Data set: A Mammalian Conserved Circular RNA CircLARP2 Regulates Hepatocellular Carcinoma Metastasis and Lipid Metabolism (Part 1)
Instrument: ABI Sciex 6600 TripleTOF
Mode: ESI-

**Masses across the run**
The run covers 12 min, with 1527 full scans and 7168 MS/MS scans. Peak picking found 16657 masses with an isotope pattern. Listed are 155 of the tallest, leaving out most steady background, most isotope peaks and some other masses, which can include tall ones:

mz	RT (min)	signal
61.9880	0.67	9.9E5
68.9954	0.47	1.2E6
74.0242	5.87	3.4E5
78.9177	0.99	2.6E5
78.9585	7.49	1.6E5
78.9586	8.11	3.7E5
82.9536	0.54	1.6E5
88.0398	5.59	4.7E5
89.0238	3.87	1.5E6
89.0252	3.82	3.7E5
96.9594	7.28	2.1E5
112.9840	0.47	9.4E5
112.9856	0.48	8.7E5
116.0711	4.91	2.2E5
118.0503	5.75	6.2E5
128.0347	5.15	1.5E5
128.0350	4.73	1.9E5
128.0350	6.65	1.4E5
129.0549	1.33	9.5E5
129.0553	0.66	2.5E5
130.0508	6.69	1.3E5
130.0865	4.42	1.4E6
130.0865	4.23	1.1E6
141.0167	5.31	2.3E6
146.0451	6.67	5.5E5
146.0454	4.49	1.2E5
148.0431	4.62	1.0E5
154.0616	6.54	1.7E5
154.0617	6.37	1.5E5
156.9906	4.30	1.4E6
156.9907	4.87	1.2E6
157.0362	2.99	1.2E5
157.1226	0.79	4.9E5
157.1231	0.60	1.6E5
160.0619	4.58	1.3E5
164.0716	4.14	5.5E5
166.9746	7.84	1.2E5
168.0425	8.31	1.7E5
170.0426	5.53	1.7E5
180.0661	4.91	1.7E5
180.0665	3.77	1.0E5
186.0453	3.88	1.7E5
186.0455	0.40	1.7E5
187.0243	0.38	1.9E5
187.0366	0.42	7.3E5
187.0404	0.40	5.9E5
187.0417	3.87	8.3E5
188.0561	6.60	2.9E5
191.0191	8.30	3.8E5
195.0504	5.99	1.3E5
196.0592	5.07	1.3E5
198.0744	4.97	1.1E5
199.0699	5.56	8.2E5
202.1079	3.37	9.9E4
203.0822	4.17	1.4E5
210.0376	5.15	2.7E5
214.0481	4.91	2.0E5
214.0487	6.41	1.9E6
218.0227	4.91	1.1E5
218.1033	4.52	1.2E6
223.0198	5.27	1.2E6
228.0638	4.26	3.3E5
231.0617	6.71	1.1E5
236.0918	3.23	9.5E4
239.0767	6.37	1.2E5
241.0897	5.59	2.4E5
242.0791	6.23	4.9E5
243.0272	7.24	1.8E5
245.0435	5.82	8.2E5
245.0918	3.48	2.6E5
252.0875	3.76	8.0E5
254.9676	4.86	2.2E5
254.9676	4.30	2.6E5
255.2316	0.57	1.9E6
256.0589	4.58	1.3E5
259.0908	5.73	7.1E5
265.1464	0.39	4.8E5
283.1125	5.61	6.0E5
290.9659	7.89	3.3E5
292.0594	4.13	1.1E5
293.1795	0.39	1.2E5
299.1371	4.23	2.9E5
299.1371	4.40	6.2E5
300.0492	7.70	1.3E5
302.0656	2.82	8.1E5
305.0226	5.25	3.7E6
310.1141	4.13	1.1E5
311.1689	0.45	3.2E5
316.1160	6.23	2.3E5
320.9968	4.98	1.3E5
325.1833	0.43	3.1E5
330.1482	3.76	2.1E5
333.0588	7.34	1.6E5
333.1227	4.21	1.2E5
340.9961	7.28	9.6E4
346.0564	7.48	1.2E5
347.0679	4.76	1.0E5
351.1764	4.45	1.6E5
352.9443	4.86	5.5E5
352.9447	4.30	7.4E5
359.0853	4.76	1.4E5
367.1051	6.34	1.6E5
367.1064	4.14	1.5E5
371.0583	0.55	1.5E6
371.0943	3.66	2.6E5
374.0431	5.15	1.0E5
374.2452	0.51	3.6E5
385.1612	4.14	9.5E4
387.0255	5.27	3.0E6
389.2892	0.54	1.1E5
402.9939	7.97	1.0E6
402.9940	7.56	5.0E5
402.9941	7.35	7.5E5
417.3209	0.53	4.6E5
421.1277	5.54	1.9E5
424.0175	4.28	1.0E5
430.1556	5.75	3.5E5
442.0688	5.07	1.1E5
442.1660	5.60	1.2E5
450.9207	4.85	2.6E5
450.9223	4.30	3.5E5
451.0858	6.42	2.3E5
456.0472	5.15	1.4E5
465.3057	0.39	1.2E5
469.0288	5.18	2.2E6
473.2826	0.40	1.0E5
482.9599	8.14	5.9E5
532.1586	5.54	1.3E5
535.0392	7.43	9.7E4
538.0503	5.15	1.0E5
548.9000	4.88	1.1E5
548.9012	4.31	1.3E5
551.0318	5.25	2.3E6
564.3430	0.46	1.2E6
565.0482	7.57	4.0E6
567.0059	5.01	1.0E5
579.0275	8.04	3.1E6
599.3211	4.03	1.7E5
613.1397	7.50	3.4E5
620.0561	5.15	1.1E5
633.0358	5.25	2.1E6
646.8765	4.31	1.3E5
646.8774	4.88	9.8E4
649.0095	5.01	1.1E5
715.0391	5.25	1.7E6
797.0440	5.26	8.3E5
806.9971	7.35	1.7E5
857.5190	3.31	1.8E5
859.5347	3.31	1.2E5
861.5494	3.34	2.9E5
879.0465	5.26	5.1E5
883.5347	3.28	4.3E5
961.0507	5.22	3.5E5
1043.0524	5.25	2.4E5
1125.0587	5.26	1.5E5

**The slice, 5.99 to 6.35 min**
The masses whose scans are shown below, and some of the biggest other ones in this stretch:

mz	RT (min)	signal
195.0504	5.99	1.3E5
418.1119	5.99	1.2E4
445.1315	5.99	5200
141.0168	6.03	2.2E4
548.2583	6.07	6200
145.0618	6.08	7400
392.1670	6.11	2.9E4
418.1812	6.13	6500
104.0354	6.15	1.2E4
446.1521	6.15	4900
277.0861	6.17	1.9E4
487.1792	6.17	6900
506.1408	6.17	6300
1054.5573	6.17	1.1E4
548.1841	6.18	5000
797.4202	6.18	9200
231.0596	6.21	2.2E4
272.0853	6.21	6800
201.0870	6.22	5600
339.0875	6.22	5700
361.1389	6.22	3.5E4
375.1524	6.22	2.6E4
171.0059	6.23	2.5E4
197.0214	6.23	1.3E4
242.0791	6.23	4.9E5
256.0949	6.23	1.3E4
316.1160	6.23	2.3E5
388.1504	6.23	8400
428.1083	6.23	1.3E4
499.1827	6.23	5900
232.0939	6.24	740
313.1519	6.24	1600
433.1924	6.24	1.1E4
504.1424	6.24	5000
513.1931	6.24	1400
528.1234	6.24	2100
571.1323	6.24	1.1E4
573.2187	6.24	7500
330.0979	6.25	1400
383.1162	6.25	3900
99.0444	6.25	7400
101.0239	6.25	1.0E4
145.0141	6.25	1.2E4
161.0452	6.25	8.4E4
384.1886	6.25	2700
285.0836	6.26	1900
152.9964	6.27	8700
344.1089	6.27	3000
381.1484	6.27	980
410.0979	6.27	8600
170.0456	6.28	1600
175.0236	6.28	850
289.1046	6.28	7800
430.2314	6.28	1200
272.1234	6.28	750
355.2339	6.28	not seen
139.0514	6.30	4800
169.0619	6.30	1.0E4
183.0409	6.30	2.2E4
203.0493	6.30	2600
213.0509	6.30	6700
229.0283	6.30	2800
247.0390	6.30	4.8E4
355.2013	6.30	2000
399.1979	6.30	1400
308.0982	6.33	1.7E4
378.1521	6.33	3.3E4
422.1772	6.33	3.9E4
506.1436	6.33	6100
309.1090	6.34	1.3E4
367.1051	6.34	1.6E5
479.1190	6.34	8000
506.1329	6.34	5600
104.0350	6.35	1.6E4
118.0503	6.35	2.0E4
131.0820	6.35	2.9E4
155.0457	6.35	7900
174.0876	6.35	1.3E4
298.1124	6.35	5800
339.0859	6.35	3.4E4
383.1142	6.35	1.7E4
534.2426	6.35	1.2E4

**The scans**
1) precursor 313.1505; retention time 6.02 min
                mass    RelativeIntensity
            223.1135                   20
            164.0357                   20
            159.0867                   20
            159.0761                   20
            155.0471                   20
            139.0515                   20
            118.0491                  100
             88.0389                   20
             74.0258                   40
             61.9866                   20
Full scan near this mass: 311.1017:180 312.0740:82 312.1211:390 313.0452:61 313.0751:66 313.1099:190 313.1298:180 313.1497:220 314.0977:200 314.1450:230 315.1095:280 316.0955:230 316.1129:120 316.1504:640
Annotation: Low-mass fragments fit 88.0389 C3H6NO2-, 74.0258 C2H4NO2-. Often a marker: 74.0258 (glycinate); isomers are possible. The spectrum may be mixed.

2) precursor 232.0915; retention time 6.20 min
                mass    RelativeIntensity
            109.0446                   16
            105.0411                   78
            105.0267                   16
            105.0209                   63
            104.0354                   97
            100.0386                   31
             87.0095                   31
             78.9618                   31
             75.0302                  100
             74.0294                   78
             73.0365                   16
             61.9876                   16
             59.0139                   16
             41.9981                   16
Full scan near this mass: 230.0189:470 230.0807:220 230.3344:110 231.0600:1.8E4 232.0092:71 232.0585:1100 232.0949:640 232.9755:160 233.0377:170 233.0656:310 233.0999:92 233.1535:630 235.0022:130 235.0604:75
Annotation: Low-mass fragments fit 104.0354 C3H6NO3-, 59.0139 C2H3O2-.

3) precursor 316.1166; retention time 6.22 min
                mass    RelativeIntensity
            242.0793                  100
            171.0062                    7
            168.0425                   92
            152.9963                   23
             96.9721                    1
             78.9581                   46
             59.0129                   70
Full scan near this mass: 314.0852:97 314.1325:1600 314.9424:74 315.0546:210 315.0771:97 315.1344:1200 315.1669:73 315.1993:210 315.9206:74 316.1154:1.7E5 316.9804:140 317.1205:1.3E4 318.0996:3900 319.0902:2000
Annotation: Glycero-3-phosphocholine, C[N+](C)(C)CCOP(=O)([O-])OCC(O)CO; C8H20NO6P, [M+CH3COO]-. No standard was run.
Peak assignments: 59.0129 C2H3O2-; 78.9581 O3P- metaphosphate; 152.9963 C3H6O5P- glycerophosphate minus water; 168.0425 C4H11NO4P-; 171.0062 C3H8O6P-; 242.0793 C7H17NO6P- from *[N+](C)(C)CCOP(=O)([O-])OCC(O)CO
Candidates for C8H20NO6P [M+CH3COO]-, with the chance of each: Glycero-3-phosphocholine, C[N+](C)(C)CCOP(=O)([O-])OCC(O)CO, p=0.99; other, p=0.01

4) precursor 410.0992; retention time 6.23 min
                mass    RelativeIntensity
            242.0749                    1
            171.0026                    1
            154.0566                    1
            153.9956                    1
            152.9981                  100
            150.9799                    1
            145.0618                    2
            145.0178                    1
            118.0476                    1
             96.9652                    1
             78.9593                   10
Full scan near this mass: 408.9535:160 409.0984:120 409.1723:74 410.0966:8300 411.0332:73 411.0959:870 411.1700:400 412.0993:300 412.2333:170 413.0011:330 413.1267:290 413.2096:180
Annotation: Tentative formulas, best first: C20H19ClF2NO4-, score 0.28.

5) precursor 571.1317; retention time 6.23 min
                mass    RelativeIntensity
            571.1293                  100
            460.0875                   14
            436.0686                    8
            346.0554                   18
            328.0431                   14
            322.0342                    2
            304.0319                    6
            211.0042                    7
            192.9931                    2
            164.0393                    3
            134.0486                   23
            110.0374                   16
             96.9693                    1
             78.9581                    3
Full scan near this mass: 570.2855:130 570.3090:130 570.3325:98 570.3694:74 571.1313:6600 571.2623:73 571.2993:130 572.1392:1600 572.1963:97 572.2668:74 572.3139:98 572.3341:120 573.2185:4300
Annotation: Ion C19H24N8O11P-, likely [M-H]- of C19H25N8O11P; structure open.
Peak assignments: 78.9581 O3P-; 96.9693 H2O4P-; 436.0686 C16H15N5O8P-; 571.1293 precursor
Candidates for C19H25N8O11P [M-H]-, with the chance of each: CpA, Nc1ccn(C2OC(CO)C(OP(=O)(O)OCC3OC(n4cnc5c(N)ncnc54)C(O)C3O)C2O)c(=O)n1, p=0.12; Nc1ccn(C2OC(COP(=O)(O)OC3C(CO)OC(n4cnc5c(N)ncnc54)C3O)C(O)C2O)c(=O)n1, p=0.08; Nc1ccn(C2OC(CO)C(O)C2OP(=O)(O)OCC2OC(n3cnc4c(N)ncnc43)C(O)C2O)c(=O)n1, p=0.04; Nc1ccn(C2OC(COP(=O)(O)OC3C(O)C(CO)OC3n3cnc4c(N)ncnc43)C(O)C2O)c(=O)n1, p=0.03; other, p=0.73

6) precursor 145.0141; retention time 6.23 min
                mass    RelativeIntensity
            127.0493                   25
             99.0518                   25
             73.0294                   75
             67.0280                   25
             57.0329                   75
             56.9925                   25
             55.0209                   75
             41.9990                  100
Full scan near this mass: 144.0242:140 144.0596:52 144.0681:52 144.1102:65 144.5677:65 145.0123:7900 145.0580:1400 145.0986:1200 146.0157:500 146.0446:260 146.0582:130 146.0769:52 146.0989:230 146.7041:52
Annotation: Ion C5H5O5-, likely [M-H]- of C5H6O5; structure open. Much of the strong signal is not assigned to this ion.

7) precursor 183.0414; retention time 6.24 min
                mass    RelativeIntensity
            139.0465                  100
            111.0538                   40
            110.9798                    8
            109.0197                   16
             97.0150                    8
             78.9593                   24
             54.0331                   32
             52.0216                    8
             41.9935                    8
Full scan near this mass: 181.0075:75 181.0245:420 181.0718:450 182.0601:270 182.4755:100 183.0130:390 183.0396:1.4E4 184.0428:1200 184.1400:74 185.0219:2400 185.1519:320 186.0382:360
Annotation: Ion formula probably C7H7N2O4-. This scan alone may not settle the call. Much of the strong signal is not assigned to this ion.

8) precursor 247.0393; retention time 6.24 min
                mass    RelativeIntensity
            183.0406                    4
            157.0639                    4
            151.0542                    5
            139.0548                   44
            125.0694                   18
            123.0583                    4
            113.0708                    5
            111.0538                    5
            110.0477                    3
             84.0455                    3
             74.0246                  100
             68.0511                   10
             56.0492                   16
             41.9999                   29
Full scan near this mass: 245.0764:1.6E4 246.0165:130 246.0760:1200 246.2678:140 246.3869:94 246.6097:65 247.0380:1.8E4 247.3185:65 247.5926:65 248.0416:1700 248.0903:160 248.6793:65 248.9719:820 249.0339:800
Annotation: Ion C8H11N2O5S-, likely [M-H]- of C8H12N2O5S; structure open.
Peak assignments: 41.9999 CNO-; 56.0492 C3H6N-; 68.0511 C4H6N-; 74.0246 C2H4NO2-; 113.0708 C5H9N2O-

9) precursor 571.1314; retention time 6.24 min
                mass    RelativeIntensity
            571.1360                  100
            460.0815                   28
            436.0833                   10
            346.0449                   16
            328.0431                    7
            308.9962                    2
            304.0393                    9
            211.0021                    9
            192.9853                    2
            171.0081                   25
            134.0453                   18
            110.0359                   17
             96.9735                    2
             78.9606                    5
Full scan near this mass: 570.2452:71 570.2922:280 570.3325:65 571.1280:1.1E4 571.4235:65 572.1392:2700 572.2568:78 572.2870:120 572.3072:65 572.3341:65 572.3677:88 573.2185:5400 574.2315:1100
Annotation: Not annotated.

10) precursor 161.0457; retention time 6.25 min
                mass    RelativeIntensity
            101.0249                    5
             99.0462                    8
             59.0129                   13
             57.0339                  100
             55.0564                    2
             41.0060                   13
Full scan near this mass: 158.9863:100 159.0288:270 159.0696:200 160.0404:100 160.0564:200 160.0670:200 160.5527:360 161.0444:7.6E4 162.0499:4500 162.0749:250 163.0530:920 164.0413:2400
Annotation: Ion C6H9O5-, likely [M-H]- of C6H10O5; structure open.
Peak assignments: 57.0339 C3H5O-; 59.0129 C2H3O2-; 99.0462 C5H7O2- (CH2O3 lost); 101.0249 C4H5O3- (C2H4O2 lost)
Candidates for C6H10O5 [M-H]-, with the chance of each: Meglutol, CC(O)(CC(=O)O)CC(=O)O, p=0.31; 3-Hydroxyadipic acid, O=C(O)CCC(O)CC(=O)O, p=0.04; other, p=0.65

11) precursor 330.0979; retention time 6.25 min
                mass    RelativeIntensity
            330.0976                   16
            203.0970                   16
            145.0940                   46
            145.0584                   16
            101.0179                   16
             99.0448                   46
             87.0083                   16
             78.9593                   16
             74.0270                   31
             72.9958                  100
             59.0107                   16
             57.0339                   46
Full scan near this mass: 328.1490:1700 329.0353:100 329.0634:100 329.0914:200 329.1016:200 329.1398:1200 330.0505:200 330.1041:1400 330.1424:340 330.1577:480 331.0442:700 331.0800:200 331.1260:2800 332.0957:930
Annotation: Low-mass fragments fit 87.0083 C3H3O3-, 57.0339 C3H5O-.

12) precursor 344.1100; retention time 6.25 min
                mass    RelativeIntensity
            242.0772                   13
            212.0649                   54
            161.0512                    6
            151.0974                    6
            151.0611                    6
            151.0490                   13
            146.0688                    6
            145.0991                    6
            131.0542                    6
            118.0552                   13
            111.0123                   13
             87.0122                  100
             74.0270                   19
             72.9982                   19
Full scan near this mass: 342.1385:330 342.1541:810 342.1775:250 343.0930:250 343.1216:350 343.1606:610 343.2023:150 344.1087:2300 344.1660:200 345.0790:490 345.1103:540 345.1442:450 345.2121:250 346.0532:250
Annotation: Ion formula probably C13H18N3O8-. This scan alone may not settle the call.
Peak assignments: 145.0991 C6H13N2O2-; 151.0611 C5H11O5-; 242.0772 C9H12N3O5-

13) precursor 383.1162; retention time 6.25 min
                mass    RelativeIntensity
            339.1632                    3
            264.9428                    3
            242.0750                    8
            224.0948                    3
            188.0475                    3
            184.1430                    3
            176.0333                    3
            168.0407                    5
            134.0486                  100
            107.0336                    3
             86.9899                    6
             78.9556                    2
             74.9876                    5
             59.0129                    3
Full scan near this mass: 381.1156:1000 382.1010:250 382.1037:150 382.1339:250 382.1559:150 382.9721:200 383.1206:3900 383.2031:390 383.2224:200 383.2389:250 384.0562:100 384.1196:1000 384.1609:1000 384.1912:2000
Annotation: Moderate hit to S-adenosylhomocysteine, Nc1ncnc2c1ncn2C1OC(CSCCC(N)C(=O)O)C(O)C1O; C14H20N6O5S as [M-H]-. The formula is firmer than the structure.
Peak assignments: 86.9899 C3H3OS-

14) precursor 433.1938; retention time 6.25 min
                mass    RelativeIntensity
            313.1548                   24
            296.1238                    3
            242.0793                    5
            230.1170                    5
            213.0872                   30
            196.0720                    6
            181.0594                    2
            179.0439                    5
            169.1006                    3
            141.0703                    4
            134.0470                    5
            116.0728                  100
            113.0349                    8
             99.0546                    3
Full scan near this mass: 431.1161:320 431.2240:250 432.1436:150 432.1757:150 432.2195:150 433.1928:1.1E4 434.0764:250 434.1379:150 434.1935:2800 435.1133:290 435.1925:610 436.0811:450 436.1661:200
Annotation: Ion C17H29N4O9-, likely [M-H]- of C17H30N4O9; structure open.
Peak assignments: 113.0349 C4H5N2O2-; 116.0728 C5H10NO2-; 134.0470 C4H8NO4-; 196.0720 C8H10N3O3-; 213.0872 C9H13N2O4-

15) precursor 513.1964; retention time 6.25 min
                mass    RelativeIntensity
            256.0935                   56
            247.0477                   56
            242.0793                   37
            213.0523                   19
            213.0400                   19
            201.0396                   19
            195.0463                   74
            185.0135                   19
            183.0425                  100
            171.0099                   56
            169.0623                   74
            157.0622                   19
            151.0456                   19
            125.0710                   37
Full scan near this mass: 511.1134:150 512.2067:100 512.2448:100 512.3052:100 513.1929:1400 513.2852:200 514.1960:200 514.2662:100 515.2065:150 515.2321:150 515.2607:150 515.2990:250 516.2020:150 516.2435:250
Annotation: Appears at about the same time as scan 3, and the two masses fit one molecule, C8H20NO6P, as [M+CH3COO]- there and [2M-H]- here. That would make the ion C16H39N2O12P2-.
Peak assignments: 125.0710 C6H9N2O-; 201.0396 C8H9O6-; 213.0400 C9H9O6-; 242.0793 C7H17NO6P-; 256.0935 C8H19NO6P-

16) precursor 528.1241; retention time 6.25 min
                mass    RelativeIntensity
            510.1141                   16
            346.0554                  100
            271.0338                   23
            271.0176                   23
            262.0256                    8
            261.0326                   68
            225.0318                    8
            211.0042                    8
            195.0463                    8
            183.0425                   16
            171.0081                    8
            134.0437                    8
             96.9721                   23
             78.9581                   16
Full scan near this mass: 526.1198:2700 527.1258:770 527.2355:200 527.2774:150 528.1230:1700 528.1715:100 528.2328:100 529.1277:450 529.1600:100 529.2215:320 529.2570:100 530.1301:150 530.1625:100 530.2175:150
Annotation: Neutral losses: H2O to 510.1141. Tentative formulas, best first: C29H23NO7P-, score 0.35.

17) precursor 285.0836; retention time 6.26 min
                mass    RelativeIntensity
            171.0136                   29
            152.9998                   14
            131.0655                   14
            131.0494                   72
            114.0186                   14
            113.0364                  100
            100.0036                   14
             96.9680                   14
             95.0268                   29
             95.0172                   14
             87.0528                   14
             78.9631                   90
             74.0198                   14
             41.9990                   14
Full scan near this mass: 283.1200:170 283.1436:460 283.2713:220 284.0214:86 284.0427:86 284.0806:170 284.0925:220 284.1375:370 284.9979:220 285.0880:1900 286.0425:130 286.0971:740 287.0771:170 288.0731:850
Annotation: Ion formula probably C9H17O10-. This ion alone may not settle the call. Much of the strong signal is not assigned to this ion.

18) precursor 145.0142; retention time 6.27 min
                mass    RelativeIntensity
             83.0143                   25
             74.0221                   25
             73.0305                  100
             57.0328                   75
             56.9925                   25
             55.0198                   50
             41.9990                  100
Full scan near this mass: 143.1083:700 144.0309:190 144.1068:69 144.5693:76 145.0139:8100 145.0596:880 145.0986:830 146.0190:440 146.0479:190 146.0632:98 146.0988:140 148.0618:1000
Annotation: Ion C5H5O5-, likely [M-H]- of C5H6O5; structure open. Much of the strong signal is not assigned to this ion.

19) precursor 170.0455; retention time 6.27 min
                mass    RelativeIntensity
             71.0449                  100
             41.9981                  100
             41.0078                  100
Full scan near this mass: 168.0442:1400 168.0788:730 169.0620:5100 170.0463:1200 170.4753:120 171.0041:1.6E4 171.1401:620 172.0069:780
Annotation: Ion formula probably C7H8NO4-. May be an in-source fragment. Much of the strong signal is not assigned to this ion.

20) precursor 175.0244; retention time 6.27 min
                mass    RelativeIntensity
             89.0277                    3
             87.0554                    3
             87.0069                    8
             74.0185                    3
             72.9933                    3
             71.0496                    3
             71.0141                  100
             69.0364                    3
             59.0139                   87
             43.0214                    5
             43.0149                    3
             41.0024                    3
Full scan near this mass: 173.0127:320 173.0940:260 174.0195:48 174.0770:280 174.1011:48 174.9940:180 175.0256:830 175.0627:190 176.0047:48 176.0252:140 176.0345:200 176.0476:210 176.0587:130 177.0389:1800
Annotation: The ion is C6H7O6-.
Peak assignments: 59.0139 C2H3O2-; 71.0141 C3H3O2-

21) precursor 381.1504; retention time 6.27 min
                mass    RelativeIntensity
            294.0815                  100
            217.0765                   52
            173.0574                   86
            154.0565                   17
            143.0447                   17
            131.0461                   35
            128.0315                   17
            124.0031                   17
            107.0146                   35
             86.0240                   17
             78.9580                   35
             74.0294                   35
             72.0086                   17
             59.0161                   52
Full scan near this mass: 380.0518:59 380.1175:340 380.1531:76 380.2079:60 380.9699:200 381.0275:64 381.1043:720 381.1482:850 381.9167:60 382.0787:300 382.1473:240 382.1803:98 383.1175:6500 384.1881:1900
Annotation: Low-mass fragments fit 143.0447 C5H7N2O3-, 86.0240 C3H4NO2-, 72.0086 C2H2NO2-. The spectrum may be mixed.

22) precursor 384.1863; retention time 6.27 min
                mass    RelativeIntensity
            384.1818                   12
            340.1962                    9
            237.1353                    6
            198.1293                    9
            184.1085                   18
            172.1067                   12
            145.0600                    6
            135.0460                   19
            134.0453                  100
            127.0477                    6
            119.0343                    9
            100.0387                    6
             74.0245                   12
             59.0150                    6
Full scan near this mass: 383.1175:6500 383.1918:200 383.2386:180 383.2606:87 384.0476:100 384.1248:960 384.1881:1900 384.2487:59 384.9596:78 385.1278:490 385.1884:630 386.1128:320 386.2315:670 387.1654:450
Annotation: Low-mass fragments fit 74.0245 C2H4NO2-, 59.0150 C2H3O2-.

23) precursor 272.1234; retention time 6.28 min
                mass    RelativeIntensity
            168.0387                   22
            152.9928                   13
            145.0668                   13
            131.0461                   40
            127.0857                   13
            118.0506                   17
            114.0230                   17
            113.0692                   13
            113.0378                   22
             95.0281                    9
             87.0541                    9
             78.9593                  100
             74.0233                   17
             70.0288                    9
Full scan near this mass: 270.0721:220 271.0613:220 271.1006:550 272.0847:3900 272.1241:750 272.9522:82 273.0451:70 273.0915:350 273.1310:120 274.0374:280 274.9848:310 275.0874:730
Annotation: Low-mass fragments fit 118.0506 C4H8NO3-, 74.0233 C2H4NO2-, 70.0288 C3H4NO-. Often a marker: 74.0233 (glycinate); isomers are possible. The spectrum may be mixed.

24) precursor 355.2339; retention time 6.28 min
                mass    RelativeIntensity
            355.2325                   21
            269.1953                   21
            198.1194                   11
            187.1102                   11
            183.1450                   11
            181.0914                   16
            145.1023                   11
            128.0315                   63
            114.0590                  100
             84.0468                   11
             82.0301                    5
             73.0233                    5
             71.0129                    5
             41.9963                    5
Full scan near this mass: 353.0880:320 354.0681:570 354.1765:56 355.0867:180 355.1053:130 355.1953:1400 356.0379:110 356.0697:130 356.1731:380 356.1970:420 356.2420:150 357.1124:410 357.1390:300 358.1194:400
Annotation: Low-mass fragments fit 145.1023 C11H13-, 84.0468 C4H6NO-, 82.0301 C4H4NO-, 71.0129 C3H3O2-.

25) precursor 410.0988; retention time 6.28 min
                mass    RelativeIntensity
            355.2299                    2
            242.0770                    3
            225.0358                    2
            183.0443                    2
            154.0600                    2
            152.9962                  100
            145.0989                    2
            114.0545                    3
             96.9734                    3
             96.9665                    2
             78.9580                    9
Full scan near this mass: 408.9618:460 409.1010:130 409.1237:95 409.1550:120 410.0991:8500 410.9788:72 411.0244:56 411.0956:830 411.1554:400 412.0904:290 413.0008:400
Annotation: Unknown.

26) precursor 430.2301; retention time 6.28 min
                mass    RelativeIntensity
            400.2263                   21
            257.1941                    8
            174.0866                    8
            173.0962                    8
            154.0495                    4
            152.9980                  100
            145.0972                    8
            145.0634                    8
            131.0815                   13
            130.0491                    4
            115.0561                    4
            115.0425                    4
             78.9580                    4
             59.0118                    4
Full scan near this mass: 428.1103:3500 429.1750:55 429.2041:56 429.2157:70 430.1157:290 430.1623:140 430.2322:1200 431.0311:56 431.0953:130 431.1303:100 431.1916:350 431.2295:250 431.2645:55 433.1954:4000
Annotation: Low-mass fragments fit 174.0866 C6H12N3O3-, 145.0972 C6H13N2O2-, 131.0815 C5H11N2O2-.

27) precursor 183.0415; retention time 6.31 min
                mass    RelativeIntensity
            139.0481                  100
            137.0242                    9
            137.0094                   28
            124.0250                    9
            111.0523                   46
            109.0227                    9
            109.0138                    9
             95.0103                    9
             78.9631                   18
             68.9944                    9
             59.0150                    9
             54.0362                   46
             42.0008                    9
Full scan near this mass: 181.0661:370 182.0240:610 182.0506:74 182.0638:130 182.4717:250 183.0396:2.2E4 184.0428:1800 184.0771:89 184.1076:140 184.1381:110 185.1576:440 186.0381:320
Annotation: Ion formula probably C7H7N2O4-. This scan alone may not settle the call.

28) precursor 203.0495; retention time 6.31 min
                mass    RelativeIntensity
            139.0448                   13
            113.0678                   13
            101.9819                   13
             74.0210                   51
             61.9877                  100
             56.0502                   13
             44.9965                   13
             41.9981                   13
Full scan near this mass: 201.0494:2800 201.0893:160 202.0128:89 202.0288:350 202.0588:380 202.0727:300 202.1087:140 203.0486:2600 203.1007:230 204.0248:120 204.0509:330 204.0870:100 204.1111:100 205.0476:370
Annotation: The ion is C7H11N2O3S-. Likely class: Carboxylic acids and derivatives. This scan alone may not settle the call.
Peak assignments: 41.9981 CNO-; 56.0502 C3H6N-

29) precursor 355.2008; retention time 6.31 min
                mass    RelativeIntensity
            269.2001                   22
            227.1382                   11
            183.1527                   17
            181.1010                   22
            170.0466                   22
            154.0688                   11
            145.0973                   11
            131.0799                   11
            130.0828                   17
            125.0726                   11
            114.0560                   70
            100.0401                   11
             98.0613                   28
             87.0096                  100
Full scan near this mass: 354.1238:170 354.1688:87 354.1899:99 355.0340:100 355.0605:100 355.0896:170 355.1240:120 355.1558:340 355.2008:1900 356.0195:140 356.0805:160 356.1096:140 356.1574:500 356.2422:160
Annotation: Ion formula probably C16H27N4O5-. This scan alone may not settle the call.
Peak assignments: 87.0096 C3H3O3-; 98.0613 C5H8NO-; 100.0401 C4H6NO2-; 114.0560 C5H8NO2-; 125.0726 C6H9N2O-; 145.0973 C6H13N2O2-; 170.0466 C7H8NO4-; 181.1010 C14H13-; 227.1382 C11H19N2O3-

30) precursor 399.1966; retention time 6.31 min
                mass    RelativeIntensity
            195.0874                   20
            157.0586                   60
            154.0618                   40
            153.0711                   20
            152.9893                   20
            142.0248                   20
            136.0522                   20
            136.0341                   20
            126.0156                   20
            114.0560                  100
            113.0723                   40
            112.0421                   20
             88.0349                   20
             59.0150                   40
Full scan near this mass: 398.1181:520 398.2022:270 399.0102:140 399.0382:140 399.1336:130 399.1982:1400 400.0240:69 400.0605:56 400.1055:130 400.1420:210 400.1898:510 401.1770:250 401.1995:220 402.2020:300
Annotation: Low-mass fragments fit 114.0560 C5H8NO2-, 113.0723 C5H9N2O-, 59.0150 C2H3O2-.

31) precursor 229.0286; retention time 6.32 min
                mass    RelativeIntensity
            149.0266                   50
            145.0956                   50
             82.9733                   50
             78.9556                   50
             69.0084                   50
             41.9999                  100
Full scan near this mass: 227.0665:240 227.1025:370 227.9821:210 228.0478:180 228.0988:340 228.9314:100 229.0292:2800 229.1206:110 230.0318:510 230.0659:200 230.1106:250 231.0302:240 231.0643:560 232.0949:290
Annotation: The ion is C8H9N2O4S-. This ion alone may not settle the call.

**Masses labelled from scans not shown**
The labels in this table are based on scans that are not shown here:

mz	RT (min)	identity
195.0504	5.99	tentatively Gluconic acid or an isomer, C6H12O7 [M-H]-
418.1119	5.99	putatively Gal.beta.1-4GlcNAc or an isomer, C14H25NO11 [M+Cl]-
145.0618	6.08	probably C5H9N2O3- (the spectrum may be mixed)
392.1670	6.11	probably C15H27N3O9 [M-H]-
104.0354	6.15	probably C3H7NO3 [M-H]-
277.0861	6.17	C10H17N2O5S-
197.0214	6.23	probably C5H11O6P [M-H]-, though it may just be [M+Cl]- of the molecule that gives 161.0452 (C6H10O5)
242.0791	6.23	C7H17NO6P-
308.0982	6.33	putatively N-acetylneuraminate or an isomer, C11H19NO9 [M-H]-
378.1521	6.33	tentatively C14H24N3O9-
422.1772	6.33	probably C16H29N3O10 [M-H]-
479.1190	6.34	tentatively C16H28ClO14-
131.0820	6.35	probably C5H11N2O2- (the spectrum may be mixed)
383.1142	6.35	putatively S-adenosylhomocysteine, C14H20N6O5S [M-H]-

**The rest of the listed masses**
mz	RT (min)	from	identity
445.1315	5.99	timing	probably [M+NO3]- of the molecule that gives 418.1119 (putatively Gal.beta.1-4GlcNAc or an isomer)
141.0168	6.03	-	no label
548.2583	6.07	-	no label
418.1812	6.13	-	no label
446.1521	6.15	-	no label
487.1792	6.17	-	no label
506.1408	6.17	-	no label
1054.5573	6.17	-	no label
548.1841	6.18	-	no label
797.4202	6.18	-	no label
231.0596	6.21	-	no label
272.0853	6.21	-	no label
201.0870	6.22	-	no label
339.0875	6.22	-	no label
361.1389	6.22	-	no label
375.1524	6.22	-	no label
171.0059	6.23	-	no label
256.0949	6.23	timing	probably [M-H]- of the molecule that gives 316.1160 (Glycero-3-phosphocholine)
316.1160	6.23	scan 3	Glycero-3-phosphocholine, C8H20NO6P [M+CH3COO]-
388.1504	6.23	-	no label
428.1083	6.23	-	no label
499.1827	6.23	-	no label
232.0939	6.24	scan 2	no label
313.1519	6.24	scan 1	no label
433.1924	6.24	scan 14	probably C17H30N4O9 [M-H]-
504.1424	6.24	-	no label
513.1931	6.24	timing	probably [2M-H]- of the molecule that gives 316.1160 (Glycero-3-phosphocholine)
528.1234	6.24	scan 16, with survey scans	probably an isotope peak of 526.1210
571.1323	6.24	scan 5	probably C19H25N8O11P [M-H]-
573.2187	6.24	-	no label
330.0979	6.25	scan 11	no label
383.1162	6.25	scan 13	tentatively S-adenosylhomocysteine or an isomer, C14H20N6O5S [M-H]-
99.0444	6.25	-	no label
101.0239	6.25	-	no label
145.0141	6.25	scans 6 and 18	probably C5H6O5 [M-H]- (the spectrum may be mixed)
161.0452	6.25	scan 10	probably C6H10O5 [M-H]-
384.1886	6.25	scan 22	no label
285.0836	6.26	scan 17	tentatively C9H17O10- (the spectrum may be mixed)
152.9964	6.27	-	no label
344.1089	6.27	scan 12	tentatively C13H18N3O8-
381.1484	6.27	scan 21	no label
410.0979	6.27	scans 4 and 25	no label
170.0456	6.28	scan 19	tentatively C7H8NO4- (the spectrum may be mixed)
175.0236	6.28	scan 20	C6H7O6-
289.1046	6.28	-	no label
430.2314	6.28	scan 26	no label
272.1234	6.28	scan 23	no label
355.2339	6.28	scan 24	no label
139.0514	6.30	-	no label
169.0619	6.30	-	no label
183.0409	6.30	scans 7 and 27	tentatively C7H7N2O4- (the spectrum may be mixed)
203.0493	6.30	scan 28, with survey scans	probably an isotope peak of 201.0523, and not the ion that its scan alone suggests
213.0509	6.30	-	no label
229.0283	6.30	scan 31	probably C8H9N2O4S-
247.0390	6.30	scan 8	probably C8H12N2O5S [M-H]-
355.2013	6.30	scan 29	tentatively C16H27N4O5-
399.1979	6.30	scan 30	no label
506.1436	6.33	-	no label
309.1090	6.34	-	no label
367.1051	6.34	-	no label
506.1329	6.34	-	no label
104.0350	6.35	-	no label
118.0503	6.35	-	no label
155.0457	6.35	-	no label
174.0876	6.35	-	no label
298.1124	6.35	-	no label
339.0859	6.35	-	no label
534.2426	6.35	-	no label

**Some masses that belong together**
- At 5.99 min, 2 masses probably come from one molecule, putatively Gal.beta.1-4GlcNAc or an isomer (C14H25NO11): 418.1119 [M+Cl]- and 445.1315 [M+NO3]-.
- At 6.23 min, 3 masses probably come from one molecule, Glycero-3-phosphocholine (C8H20NO6P): 316.1160 [M+CH3COO]-, 256.0949 [M-H]- and 513.1931 [2M-H]-.